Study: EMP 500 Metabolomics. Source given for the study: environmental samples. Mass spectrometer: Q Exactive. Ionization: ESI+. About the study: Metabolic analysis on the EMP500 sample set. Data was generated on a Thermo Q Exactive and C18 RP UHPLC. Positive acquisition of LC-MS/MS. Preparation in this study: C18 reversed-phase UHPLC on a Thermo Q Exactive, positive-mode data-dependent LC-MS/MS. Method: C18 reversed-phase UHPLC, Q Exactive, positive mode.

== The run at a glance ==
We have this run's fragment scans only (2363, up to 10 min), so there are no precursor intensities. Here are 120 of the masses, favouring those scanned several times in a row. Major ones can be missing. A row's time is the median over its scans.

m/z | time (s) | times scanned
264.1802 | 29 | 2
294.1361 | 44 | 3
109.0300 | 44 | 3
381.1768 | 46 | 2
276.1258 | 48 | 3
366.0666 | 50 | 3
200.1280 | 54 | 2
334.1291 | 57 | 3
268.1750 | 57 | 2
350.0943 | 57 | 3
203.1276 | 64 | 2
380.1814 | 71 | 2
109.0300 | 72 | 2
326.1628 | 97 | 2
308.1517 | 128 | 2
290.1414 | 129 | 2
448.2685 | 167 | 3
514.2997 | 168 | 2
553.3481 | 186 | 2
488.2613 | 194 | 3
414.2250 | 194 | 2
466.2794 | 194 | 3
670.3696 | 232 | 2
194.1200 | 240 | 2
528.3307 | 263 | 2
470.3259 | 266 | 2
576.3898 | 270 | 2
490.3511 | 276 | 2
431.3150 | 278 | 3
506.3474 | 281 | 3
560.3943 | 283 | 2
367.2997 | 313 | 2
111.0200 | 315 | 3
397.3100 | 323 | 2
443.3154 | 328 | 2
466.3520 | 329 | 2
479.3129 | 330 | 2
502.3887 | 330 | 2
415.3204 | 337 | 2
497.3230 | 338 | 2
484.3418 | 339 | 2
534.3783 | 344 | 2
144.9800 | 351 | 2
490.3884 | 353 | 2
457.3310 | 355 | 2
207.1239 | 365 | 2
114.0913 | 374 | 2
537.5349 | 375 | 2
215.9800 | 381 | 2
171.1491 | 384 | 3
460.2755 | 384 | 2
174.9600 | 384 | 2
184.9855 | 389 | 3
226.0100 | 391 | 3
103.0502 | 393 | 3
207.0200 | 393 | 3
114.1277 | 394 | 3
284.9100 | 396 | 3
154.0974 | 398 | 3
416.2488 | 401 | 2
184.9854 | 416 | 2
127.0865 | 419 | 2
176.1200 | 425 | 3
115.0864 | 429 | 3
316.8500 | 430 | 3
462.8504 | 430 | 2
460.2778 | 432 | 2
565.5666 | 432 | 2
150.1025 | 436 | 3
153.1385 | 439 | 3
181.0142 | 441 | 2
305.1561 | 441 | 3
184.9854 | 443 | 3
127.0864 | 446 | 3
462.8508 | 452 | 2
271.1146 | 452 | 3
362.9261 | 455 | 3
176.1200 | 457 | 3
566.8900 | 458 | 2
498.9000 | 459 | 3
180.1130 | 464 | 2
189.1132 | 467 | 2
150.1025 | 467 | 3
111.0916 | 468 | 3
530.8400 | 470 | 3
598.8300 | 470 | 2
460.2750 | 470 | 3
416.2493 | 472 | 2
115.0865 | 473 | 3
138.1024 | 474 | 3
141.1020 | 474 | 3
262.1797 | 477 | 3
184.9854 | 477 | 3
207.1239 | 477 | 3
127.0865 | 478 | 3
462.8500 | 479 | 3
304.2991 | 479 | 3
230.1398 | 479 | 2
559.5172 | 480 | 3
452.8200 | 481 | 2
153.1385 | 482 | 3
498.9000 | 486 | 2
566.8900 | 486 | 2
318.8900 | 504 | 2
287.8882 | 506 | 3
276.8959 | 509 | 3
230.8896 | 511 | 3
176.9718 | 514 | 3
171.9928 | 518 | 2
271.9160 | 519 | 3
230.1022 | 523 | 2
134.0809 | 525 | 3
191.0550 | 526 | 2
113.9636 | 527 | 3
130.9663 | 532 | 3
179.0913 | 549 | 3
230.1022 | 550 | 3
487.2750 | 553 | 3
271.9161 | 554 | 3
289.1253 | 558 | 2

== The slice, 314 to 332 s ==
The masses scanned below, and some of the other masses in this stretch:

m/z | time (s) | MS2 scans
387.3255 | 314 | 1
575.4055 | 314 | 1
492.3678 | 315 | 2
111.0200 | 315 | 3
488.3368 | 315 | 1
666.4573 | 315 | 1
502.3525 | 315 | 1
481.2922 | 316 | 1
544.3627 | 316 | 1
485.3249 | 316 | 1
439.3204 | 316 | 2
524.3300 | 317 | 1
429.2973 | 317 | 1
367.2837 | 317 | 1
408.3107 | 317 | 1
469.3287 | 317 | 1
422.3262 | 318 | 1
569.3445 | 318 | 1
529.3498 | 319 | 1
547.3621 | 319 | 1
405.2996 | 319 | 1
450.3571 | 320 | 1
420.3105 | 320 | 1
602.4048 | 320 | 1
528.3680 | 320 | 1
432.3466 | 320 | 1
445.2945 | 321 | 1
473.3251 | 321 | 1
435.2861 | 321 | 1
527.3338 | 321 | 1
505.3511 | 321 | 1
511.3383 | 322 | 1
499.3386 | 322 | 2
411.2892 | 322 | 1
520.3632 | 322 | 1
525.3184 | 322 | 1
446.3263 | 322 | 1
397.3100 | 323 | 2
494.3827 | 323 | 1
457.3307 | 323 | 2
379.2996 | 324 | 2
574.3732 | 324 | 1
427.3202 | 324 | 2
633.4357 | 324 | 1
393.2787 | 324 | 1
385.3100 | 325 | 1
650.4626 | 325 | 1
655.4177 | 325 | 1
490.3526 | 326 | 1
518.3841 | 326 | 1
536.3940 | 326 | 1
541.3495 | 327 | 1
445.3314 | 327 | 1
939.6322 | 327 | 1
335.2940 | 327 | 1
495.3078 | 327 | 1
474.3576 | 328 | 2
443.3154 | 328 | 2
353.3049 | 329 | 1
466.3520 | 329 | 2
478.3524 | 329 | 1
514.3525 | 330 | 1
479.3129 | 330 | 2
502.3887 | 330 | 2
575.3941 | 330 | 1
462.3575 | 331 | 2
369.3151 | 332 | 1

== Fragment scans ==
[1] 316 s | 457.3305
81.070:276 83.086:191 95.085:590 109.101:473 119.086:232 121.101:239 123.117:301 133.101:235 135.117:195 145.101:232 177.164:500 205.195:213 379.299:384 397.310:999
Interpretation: Composition C29H45O4+; not identified further. (p = 0.98). Class: Prenol lipids.
Chance of each structure for C29H44O4 [M+H]+: CCC1(C)CCCC2(C)C1CCC1(C)C2CC(OC(C)=O)C23CC(O)C2C(C(C)=O)=CCC13, p=0.10 | none of these, p=0.90
Peak formulas, by exact mass: 397.310: C27H41O2+ (C2H4O2 lost) | 379.299: C27H39O+ (C2H6O3 lost) | 205.195: C15H25+ | 177.164: C13H21+ | 145.101: C11H13+ | 135.117: C10H15+ | 133.101: C10H13+ | 123.117: C9H15+ | 121.101: C9H13+ | 119.086: C9H11+ | 109.101: C8H13+ | 95.085: C7H11+ | 83.086: C6H11+ | 81.070: C6H9+

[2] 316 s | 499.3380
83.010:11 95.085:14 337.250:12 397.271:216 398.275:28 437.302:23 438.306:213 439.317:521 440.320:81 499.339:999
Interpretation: Ion C29H48NaO5+, likely [M+Na]+ of C29H48O5; structure open. (p = 0.97).
Peak formulas, by exact mass: 499.339: C29H48NaO5+ precursor | 439.317: C27H44NaO3+ (C2H4O2 lost) | 437.302: C27H42NaO3+ (C2H6O2 lost) | 397.271: C24H38NaO3+

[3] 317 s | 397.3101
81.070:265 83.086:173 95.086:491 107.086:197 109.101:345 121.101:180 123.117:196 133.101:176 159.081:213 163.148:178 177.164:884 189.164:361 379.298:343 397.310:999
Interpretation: Composition C27H41O2+; not identified further. (p = 1.00).
Peak formulas, by exact mass: 397.310: C27H41O2+ precursor | 379.298: C27H39O+ (H2O lost) | 189.164: C14H21+ | 177.164: C13H21+ | 163.148: C12H19+ | 159.081: C11H11O+ | 133.101: C10H13+ | 123.117: C9H15+ | 121.101: C9H13+ | 109.101: C8H13+ | 107.086: C8H11+ | 95.086: C7H11+ | 83.086: C6H11+ | 81.070: C6H9+

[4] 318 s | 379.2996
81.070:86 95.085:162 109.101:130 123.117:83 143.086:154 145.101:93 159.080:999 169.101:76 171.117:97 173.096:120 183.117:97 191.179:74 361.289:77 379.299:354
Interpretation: Ion formula probably C27H39O+. (p = 0.79).
Peak formulas, by exact mass: 379.299: C27H39O+ precursor | 361.289: C27H37+ (H2O lost) | 191.179: C14H23+ | 183.117: C14H15+ | 173.096: C12H13O+ | 171.117: C13H15+ | 169.101: C13H13+ | 159.080: C11H11O+ | 145.101: C11H13+ | 143.086: C11H11+ | 123.117: C9H15+ | 109.101: C8H13+ | 95.085: C7H11+ | 81.070: C6H9+

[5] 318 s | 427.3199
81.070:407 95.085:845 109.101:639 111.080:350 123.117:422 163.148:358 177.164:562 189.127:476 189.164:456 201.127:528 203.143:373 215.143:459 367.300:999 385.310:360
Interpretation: Composition C28H43O3+; not identified further. (p = 0.99).
Peak formulas, by exact mass: 385.310: C26H41O2+ (C2H2O lost) | 367.300: C26H39O+ (C2H4O2 lost) | 215.143: C15H19O+ | 203.143: C14H19O+ | 201.127: C14H17O+ | 189.164: C14H21+ | 189.127: C13H17O+ | 177.164: C13H21+ | 163.148: C12H19+ | 123.117: C9H15+ | 111.080: C7H11O+ | 109.101: C8H13+ | 95.085: C7H11+ | 81.070: C6H9+

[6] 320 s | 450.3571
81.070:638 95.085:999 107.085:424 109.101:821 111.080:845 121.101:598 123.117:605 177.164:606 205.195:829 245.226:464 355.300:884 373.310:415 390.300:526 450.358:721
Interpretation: Ion formula probably C27H48NO4+. (p = 0.84).
Peak formulas, by exact mass: 450.358: C27H48NO4+ precursor | 390.300: C24H40NO3+ (C3H8O lost) | 373.310: C25H41O2+ (C2H7NO2 lost) | 355.300: C25H39O+ | 245.226: C18H29+ | 205.195: C15H25+ | 177.164: C13H21+ | 123.117: C9H15+ | 121.101: C9H13+ | 111.080: C7H11O+ | 109.101: C8H13+ | 107.085: C8H11+ | 95.085: C7H11+ | 81.070: C6H9+

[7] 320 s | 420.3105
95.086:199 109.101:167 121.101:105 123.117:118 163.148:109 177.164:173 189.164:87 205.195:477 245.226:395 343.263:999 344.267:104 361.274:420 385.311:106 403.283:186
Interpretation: Composition C25H42NO4+; not identified further. (p = 0.91).
Peak formulas, by exact mass: 403.283: C25H39O4+ (NH3 lost) | 361.274: C23H37O3+ (C2H5NO lost) | 343.263: C23H35O2+ (C2H7NO2 lost) | 245.226: C18H29+ | 205.195: C15H25+ | 189.164: C14H21+ | 177.164: C13H21+ | 163.148: C12H19+ | 123.117: C9H15+ | 121.101: C9H13+ | 109.101: C8H13+ | 95.086: C7H11+

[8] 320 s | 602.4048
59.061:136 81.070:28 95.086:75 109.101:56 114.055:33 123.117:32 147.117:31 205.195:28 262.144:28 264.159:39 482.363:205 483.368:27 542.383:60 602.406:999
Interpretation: Ion C35H56NO7+, likely [M+H]+ of C35H55NO7; structure open. (p = 0.86).
Peak formulas, by exact mass: 602.406: C35H56NO7+ precursor | 542.383: C33H52NO5+ (C2H4O2 lost) | 482.363: C31H48NO3+ | 264.159: C15H22NO3+ | 262.144: C15H20NO3+ | 205.195: C15H25+ | 147.117: C11H15+ | 123.117: C9H15+ | 114.055: C5H8NO2+ | 109.101: C8H13+ | 95.086: C7H11+ | 81.070: C6H9+

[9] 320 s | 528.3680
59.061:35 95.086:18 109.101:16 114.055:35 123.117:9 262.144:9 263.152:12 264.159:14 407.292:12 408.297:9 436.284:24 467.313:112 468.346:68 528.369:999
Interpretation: Ion formula probably C32H50NO5+. (p = 0.81).
Chance of each structure for C32H49NO5 [M+H]+: CC(=O)OC1CCC2(C)C(CCC3(C)C2C(=O)C=C2C4CC(C)(C)CCC4(C(=O)NO)CCC23C)C1(C)C, p=0.07 | CC(=O)OC(CC12C3NC4C(CCC45CCCC51)C2(C)CCC3C(C)C)C(=O)C1(C)COC2(C)CCC1O2, p=0.03 | none of these, p=0.90
Peak formulas, by exact mass: 528.369: C32H50NO5+ precursor | 468.346: C30H46NO3+ (C2H4O2 lost) | 467.313: C30H43O4+ (C2H7NO lost) | 264.159: C15H22NO3+ | 263.152: C15H21NO3+• | 262.144: C15H20NO3+ | 123.117: C9H15+ | 114.055: C5H8NO2+ | 109.101: C8H13+ | 95.086: C7H11+

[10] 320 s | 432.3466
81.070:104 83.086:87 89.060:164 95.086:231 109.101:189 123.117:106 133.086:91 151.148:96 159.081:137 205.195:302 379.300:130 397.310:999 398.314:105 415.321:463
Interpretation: Composition C27H46NO3+; not identified further. (p = 1.00).
Peak formulas, by exact mass: 415.321: C27H43O3+ (NH3 lost) | 397.310: C27H41O2+ (H2O + NH3 lost) | 379.300: C27H39O+ (2 H2O + NH3 lost) | 205.195: C15H25+ | 159.081: C11H11O+ | 151.148: C11H19+ | 123.117: C9H15+ | 109.101: C8H13+ | 95.086: C7H11+ | 83.086: C6H11+ | 81.070: C6H9+

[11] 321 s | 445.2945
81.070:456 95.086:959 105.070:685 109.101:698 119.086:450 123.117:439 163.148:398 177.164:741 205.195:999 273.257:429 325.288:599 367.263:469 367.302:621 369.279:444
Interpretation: Composition C27H41O5+; not identified further. (p = 1.00).
Peak formulas, by exact mass: 369.279: C25H37O2+ (C2H4O3 lost) | 367.263: C25H35O2+ (C2H6O3 lost) | 325.288: C24H37+ | 273.257: C20H33+ | 205.195: C15H25+ | 177.164: C13H21+ | 163.148: C12H19+ | 123.117: C9H15+ | 119.086: C9H11+ | 109.101: C8H13+ | 105.070: C8H9+ | 95.086: C7H11+ | 81.070: C6H9+

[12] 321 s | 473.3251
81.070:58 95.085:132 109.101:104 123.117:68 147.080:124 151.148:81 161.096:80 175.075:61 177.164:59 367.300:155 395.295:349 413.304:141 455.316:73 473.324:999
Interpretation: Ion formula probably C29H45O5+. (p = 0.79).
Peak formulas, by exact mass: 473.324: C29H45O5+ precursor | 455.316: C29H43O4+ (H2O lost) | 413.304: C27H41O3+ (C2H4O2 lost) | 395.295: C27H39O2+ (C2H6O3 lost) | 367.300: C26H39O+ | 177.164: C13H21+ | 175.075: C11H11O2+ | 161.096: C11H13O+ | 151.148: C11H19+ | 147.080: C10H11O+ | 123.117: C9H15+ | 109.101: C8H13+ | 95.085: C7H11+ | 81.070: C6H9+

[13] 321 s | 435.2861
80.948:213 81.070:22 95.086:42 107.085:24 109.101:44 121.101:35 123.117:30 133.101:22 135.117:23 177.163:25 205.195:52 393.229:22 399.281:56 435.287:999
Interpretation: By mass alone: 135.117 C10H15+, 133.101 C10H13+, 123.117 C9H15+, 121.101 C9H13+, 109.101 C8H13+, 107.085 C8H11+, 95.086 C7H11+, 81.070 C6H9+.

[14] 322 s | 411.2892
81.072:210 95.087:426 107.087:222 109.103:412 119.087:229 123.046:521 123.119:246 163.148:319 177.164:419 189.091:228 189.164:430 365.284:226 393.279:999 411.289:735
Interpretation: Composition C27H39O3+; not identified further. Possibly formed in the source. (p = 0.95).
Peak formulas, by exact mass: 411.289: C27H39O3+ precursor | 393.279: C27H37O2+ (H2O lost) | 365.284: C26H37O+ (CH2O2 lost) | 189.164: C14H21+ | 189.091: C12H13O2+ | 177.164: C13H21+ | 163.148: C12H19+

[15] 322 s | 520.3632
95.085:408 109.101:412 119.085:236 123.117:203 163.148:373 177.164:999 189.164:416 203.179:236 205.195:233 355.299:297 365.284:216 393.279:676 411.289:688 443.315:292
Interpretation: Ion C30H50NO6+, likely [M+NH4]+ of C30H46O6; structure open. (p = 0.99).
Peak formulas, by exact mass: 443.315: C28H43O4+ (C2H7NO2 lost) | 411.289: C27H39O3+ | 393.279: C27H37O2+ | 355.299: C25H39O+ | 205.195: C15H25+ | 203.179: C15H23+ | 189.164: C14H21+ | 177.164: C13H21+ | 163.148: C12H19+ | 123.117: C9H15+ | 119.085: C9H11+ | 109.101: C8H13+ | 95.085: C7H11+

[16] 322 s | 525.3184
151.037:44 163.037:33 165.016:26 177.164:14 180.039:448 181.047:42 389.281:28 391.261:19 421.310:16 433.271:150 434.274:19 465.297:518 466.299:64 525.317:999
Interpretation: Comes out with scan 15, and together they fit one molecule, C30H46O6, as [M+NH4]+ there and [M+Na]+ here. So this ion is probably C30H46NaO6+.
Peak formulas, by exact mass: 525.317: C30H46NaO6+ precursor | 465.297: C28H42NaO4+ (C2H4O2 lost) | 433.271: C27H38NaO3+ (C3H8O3 lost) | 389.281: C26H38NaO+ | 181.047: C7H10NaO4+ | 165.016: C6H6NaO4+ | 163.037: C7H8NaO3+ | 151.037: C6H8NaO3+

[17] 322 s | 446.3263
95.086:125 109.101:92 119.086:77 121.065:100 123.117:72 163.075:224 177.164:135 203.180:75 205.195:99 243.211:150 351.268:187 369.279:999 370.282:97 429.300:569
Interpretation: Composition C27H44NO4+; not identified further. (p = 1.00).
Peak formulas, by exact mass: 429.300: C27H41O4+ (NH3 lost) | 369.279: C25H37O2+ (C2H7NO2 lost) | 351.268: C25H35O+ | 243.211: C18H27+ | 205.195: C15H25+ | 203.180: C15H23+ | 177.164: C13H21+ | 163.075: C10H11O2+ | 123.117: C9H15+ | 121.065: C8H9O+ | 119.086: C9H11+ | 109.101: C8H13+ | 95.086: C7H11+

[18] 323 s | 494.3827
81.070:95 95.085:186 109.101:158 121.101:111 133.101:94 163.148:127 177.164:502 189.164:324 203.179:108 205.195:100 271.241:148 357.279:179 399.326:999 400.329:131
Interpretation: Elutes with scan 2, and together they fit one molecule, C29H48O5, as [M+Na]+ there and [M+NH4]+ here. That would make the ion C29H52NO5+.
Peak formulas, by exact mass: 399.326: C27H43O2+ | 271.241: C20H31+ | 205.195: C15H25+ | 203.179: C15H23+ | 189.164: C14H21+ | 177.164: C13H21+ | 163.148: C12H19+ | 133.101: C10H13+ | 121.101: C9H13+ | 109.101: C8H13+ | 95.085: C7H11+ | 81.070: C6H9+

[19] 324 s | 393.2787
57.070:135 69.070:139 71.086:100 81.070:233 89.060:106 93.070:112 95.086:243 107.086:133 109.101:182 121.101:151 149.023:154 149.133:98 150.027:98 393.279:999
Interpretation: Ion formula probably C27H37O2+. (p = 0.87).
Chance of each structure for C27H40O4 [M+H-2H2O]+: CC(=O)OC1CC2C3(C)CCCC(C)(C)C3CCC2(C)C2CC=C(C=O)C(C=O)C12C, p=0.10 | none of these, p=0.90
Peak formulas, by exact mass: 393.279: C27H37O2+ precursor | 149.133: C11H17+ | 121.101: C9H13+ | 109.101: C8H13+ | 107.086: C8H11+ | 95.086: C7H11+ | 93.070: C7H9+ | 81.070: C6H9+ | 71.086: C5H11+ | 69.070: C5H9+ | 57.070: C4H9+

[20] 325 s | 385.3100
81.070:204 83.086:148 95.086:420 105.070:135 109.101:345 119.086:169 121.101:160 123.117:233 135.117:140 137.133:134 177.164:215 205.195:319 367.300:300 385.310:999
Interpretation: Composition C26H41O2+; not identified further. (p = 1.00).
Peak formulas, by exact mass: 385.310: C26H41O2+ precursor | 367.300: C26H39O+ (H2O lost) | 205.195: C15H25+ | 177.164: C13H21+ | 137.133: C10H17+ | 135.117: C10H15+ | 123.117: C9H15+ | 121.101: C9H13+ | 119.086: C9H11+ | 109.101: C8H13+ | 105.070: C8H9+ | 95.086: C7H11+ | 83.086: C6H11+ | 81.070: C6H9+

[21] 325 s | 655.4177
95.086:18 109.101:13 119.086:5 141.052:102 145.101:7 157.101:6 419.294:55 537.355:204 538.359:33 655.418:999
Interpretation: Ion C37H60NaO8+, likely [M+Na]+ of C37H60O8; structure open. (p = 0.99). Class: Prenol lipids.
Peak formulas, by exact mass: 655.418: C37H60NaO8+ precursor | 419.294: C27H40NaO2+ | 141.052: C5H10NaO3+ | 109.101: C8H13+ | 95.086: C7H11+

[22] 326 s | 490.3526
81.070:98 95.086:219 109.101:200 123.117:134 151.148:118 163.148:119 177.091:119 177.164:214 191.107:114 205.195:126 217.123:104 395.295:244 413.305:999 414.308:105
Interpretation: Ion C29H48NO5+, likely [M+NH4]+ of C29H44O5; structure open. (p = 0.99). Class: Prenol lipids.
Peak formulas, by exact mass: 413.305: C27H41O3+ (C2H7NO2 lost) | 395.295: C27H39O2+ | 217.123: C14H17O2+ | 205.195: C15H25+ | 191.107: C12H15O2+ | 177.164: C13H21+ | 177.091: C11H13O2+ | 163.148: C12H19+ | 151.148: C11H19+ | 123.117: C9H15+ | 109.101: C8H13+ | 95.086: C7H11+ | 81.070: C6H9+

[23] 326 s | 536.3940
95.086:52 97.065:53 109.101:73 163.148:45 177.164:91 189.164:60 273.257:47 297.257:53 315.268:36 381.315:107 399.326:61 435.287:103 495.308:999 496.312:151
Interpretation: Ion formula probably C31H54NO6+. Another ion of the same compound would help confirm this. Much of the strong signal is not assigned to this ion.

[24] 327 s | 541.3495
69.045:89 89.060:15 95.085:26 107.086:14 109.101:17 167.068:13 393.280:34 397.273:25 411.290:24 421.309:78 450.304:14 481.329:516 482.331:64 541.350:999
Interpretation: Mass differences fit C2H4O2 to 481.329. By mass alone: 69.045 C3H5N2+. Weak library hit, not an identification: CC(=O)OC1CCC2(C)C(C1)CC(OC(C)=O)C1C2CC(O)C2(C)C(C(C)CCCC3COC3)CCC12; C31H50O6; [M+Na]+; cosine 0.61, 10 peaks.

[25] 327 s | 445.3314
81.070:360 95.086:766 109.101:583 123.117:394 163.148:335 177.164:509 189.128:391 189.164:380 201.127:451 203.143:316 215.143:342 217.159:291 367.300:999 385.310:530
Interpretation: Composition C28H45O4+; not identified further. (p = 1.00).
Peak formulas, by exact mass: 385.310: C26H41O2+ (C2H4O2 lost) | 367.300: C26H39O+ (C2H6O3 lost) | 217.159: C15H21O+ | 215.143: C15H19O+ | 203.143: C14H19O+ | 201.127: C14H17O+ | 189.164: C14H21+ | 189.128: C13H17O+ | 177.164: C13H21+ | 163.148: C12H19+ | 123.117: C9H15+ | 109.101: C8H13+ | 95.086: C7H11+ | 81.070: C6H9+

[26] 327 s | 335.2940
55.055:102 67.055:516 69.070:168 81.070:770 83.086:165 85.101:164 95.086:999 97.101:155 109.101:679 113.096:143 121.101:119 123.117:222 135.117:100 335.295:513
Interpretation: Composition C22H39O2+; not identified further. (p = 1.00). Class: Fatty Acyls.
Peak formulas, by exact mass: 335.295: C22H39O2+ precursor | 135.117: C10H15+ | 123.117: C9H15+ | 121.101: C9H13+ | 113.096: C7H13O+ | 109.101: C8H13+ | 97.101: C7H13+ | 95.086: C7H11+ | 85.101: C6H13+ | 83.086: C6H11+ | 81.070: C6H9+ | 69.070: C5H9+ | 67.055: C5H7+ | 55.055: C4H7+

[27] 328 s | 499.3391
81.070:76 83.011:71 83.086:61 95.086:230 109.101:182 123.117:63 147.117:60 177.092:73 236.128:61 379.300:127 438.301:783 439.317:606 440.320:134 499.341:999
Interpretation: Ion formula probably C31H47O5+. Another ion of the same compound would help confirm this.

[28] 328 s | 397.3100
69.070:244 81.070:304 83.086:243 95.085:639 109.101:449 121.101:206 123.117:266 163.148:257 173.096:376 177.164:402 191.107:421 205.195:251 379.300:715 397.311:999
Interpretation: Composition C27H41O2+; not identified further. (p = 0.99).
Peak formulas, by exact mass: 397.311: C27H41O2+ precursor | 379.300: C27H39O+ (H2O lost) | 205.195: C15H25+ | 191.107: C12H15O2+ | 177.164: C13H21+ | 173.096: C12H13O+ | 163.148: C12H19+ | 123.117: C9H15+ | 121.101: C9H13+ | 109.101: C8H13+ | 95.085: C7H11+ | 83.086: C6H11+ | 81.070: C6H9+ | 69.070: C5H9+

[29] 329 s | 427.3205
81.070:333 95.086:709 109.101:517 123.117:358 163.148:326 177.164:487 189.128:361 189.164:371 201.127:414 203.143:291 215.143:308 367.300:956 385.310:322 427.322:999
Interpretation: Composition C28H43O3+; not identified further. (p = 0.99).
Peak formulas, by exact mass: 427.322: C28H43O3+ precursor | 385.310: C26H41O2+ (C2H2O lost) | 367.300: C26H39O+ (C2H4O2 lost) | 215.143: C15H19O+ | 203.143: C14H19O+ | 201.127: C14H17O+ | 189.164: C14H21+ | 189.128: C13H17O+ | 177.164: C13H21+ | 163.148: C12H19+ | 123.117: C9H15+ | 109.101: C8H13+ | 95.086: C7H11+ | 81.070: C6H9+

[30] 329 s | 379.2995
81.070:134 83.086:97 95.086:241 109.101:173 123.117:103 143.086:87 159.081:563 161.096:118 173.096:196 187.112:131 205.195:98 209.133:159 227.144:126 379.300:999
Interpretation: Ion formula probably C27H39O+. (p = 0.79).
Peak formulas, by exact mass: 379.300: C27H39O+ precursor | 227.144: C16H19O+ | 209.133: C16H17+ | 205.195: C15H25+ | 187.112: C13H15O+ | 173.096: C12H13O+ | 161.096: C11H13O+ | 159.081: C11H11O+ | 143.086: C11H11+ | 123.117: C9H15+ | 109.101: C8H13+ | 95.086: C7H11+ | 83.086: C6H11+ | 81.070: C6H9+

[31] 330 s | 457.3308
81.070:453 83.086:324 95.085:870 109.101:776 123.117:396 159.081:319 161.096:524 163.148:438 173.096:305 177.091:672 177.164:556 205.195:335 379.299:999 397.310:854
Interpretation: Composition C29H45O4+; not identified further. (p = 0.98). Class: Prenol lipids.
Chance of each structure for C29H44O4 [M+H]+: CCC1(C)CCCC2(C)C1CCC1(C)C2CC(OC(C)=O)C23CC(O)C2C(C(C)=O)=CCC13, p=0.10 | none of these, p=0.90
Peak formulas, by exact mass: 397.310: C27H41O2+ (C2H4O2 lost) | 379.299: C27H39O+ (C2H6O3 lost) | 205.195: C15H25+ | 177.164: C13H21+ | 177.091: C11H13O2+ | 173.096: C12H13O+ | 163.148: C12H19+ | 161.096: C11H13O+ | 159.081: C11H11O+ | 123.117: C9H15+ | 109.101: C8H13+ | 95.085: C7H11+ | 83.086: C6H11+ | 81.070: C6H9+

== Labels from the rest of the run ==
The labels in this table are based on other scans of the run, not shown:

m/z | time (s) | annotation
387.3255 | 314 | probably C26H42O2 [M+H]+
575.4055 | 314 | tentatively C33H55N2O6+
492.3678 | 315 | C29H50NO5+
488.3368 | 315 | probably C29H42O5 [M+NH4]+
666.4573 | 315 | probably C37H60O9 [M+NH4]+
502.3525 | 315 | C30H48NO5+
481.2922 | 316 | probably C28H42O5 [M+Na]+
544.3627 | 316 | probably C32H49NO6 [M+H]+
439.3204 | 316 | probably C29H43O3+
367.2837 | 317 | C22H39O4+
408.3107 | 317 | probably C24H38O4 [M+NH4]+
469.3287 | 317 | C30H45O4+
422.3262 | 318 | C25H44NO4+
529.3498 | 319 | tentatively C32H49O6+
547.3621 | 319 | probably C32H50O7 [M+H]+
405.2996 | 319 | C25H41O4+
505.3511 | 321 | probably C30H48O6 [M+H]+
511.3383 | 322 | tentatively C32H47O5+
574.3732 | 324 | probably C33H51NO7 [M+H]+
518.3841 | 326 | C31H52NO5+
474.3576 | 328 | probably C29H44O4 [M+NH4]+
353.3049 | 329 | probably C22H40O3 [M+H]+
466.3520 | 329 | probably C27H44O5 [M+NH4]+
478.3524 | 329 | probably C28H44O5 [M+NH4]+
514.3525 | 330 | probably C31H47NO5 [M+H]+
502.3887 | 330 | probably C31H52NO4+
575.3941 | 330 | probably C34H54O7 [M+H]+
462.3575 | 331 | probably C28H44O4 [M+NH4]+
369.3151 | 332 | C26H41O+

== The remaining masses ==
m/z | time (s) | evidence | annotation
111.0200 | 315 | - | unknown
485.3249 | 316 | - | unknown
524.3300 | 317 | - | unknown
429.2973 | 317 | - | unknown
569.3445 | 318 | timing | probably [M+Na]+ of the molecule that gives 547.3621 (C32H50O7)
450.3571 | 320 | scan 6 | tentatively C27H48NO4+
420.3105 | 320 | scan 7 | C25H42NO4+
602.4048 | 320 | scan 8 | probably C35H55NO7 [M+H]+
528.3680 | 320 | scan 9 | tentatively C32H50NO5+
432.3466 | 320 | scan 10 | C27H46NO3+
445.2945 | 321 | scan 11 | C27H41O5+
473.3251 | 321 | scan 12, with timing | probably [M+H]+ of the molecule that gives 490.3526 (C29H44O5)
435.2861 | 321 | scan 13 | unknown
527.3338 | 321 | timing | probably [M+Na]+ of the molecule that gives 505.3511 (C30H48O6)
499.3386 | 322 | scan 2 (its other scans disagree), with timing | probably [M+Na]+ of the molecule that gives 494.3827 (C29H48O5)
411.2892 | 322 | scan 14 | probably C27H39O3+
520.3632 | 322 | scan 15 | probably C30H46O6 [M+NH4]+
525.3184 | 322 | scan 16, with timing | probably [M+Na]+ of the molecule that gives 520.3632 (C30H46O6)
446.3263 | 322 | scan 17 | C27H44NO4+
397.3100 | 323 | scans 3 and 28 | C27H41O2+
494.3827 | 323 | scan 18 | probably C29H48O5 [M+NH4]+
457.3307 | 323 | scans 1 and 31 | C29H45O4+
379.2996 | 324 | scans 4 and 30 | tentatively C27H39O+
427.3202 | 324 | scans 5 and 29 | C28H43O3+
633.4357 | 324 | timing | probably [M+H]+ of the molecule that gives 655.4177 (C37H60O8)
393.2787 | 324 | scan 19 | tentatively C27H37O2+
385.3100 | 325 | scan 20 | C26H41O2+
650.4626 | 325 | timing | probably [M+NH4]+ of the molecule that gives 655.4177 (C37H60O8)
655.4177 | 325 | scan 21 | probably C37H60O8 [M+Na]+
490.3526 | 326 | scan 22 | probably C29H44O5 [M+NH4]+
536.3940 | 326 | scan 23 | tentatively C31H54NO6+ (the spectrum may be mixed)
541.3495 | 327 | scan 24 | unknown
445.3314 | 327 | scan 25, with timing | probably [M+H]+ of the molecule that gives 462.3575 (C28H44O4)
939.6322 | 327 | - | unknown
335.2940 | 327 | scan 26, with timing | probably [M+H-H2O]+ of the molecule that gives 353.3049 (C22H40O3)
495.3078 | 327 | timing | probably [M+Na]+ of the molecule that gives 490.3526 (C29H44O5)
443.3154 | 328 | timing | probably [M+H-H2O]+ of the molecule that gives 478.3524 (C28H44O5)
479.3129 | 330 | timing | probably [M+Na]+ of the molecule that gives 474.3576 (C29H44O4)

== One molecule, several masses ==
- At 319 s, 2 masses probably come from one molecule, C32H50O7: 547.3621 [M+H]+ and 569.3445 [M+Na]+.
- At 321 s, 2 masses probably come from one molecule, C30H48O6: 505.3511 [M+H]+ and 527.3338 [M+Na]+.
- At 322 s, 2 masses probably come from one molecule, C30H46O6: 520.3632 [M+NH4]+ and 525.3184 [M+Na]+.
- At 323 s, 2 masses probably come from one molecule, C29H48O5: 494.3827 [M+NH4]+ and 499.3386 [M+Na]+.
- At 325 s, 3 masses probably come from one molecule, C37H60O8: 655.4177 [M+Na]+, 633.4357 [M+H]+ and 650.4626 [M+NH4]+.
- At 326 s, 3 masses probably come from one molecule, C29H44O5: 490.3526 [M+NH4]+, 473.3251 [M+H]+ and 495.3078 [M+Na]+.
- At 328 s, 2 masses probably come from one molecule, C29H44O4: 474.3576 [M+NH4]+ and 479.3129 [M+Na]+.
- At 329 s, 2 masses probably come from one molecule, C22H40O3: 353.3049 [M+H]+ and 335.2940 [M+H-H2O]+.
- At 329 s, 2 masses probably come from one molecule, C28H44O5: 478.3524 [M+NH4]+ and 443.3154 [M+H-H2O]+.
- At 331 s, 2 masses probably come from one molecule, C28H44O4: 462.3575 [M+NH4]+ and 445.3314 [M+H]+.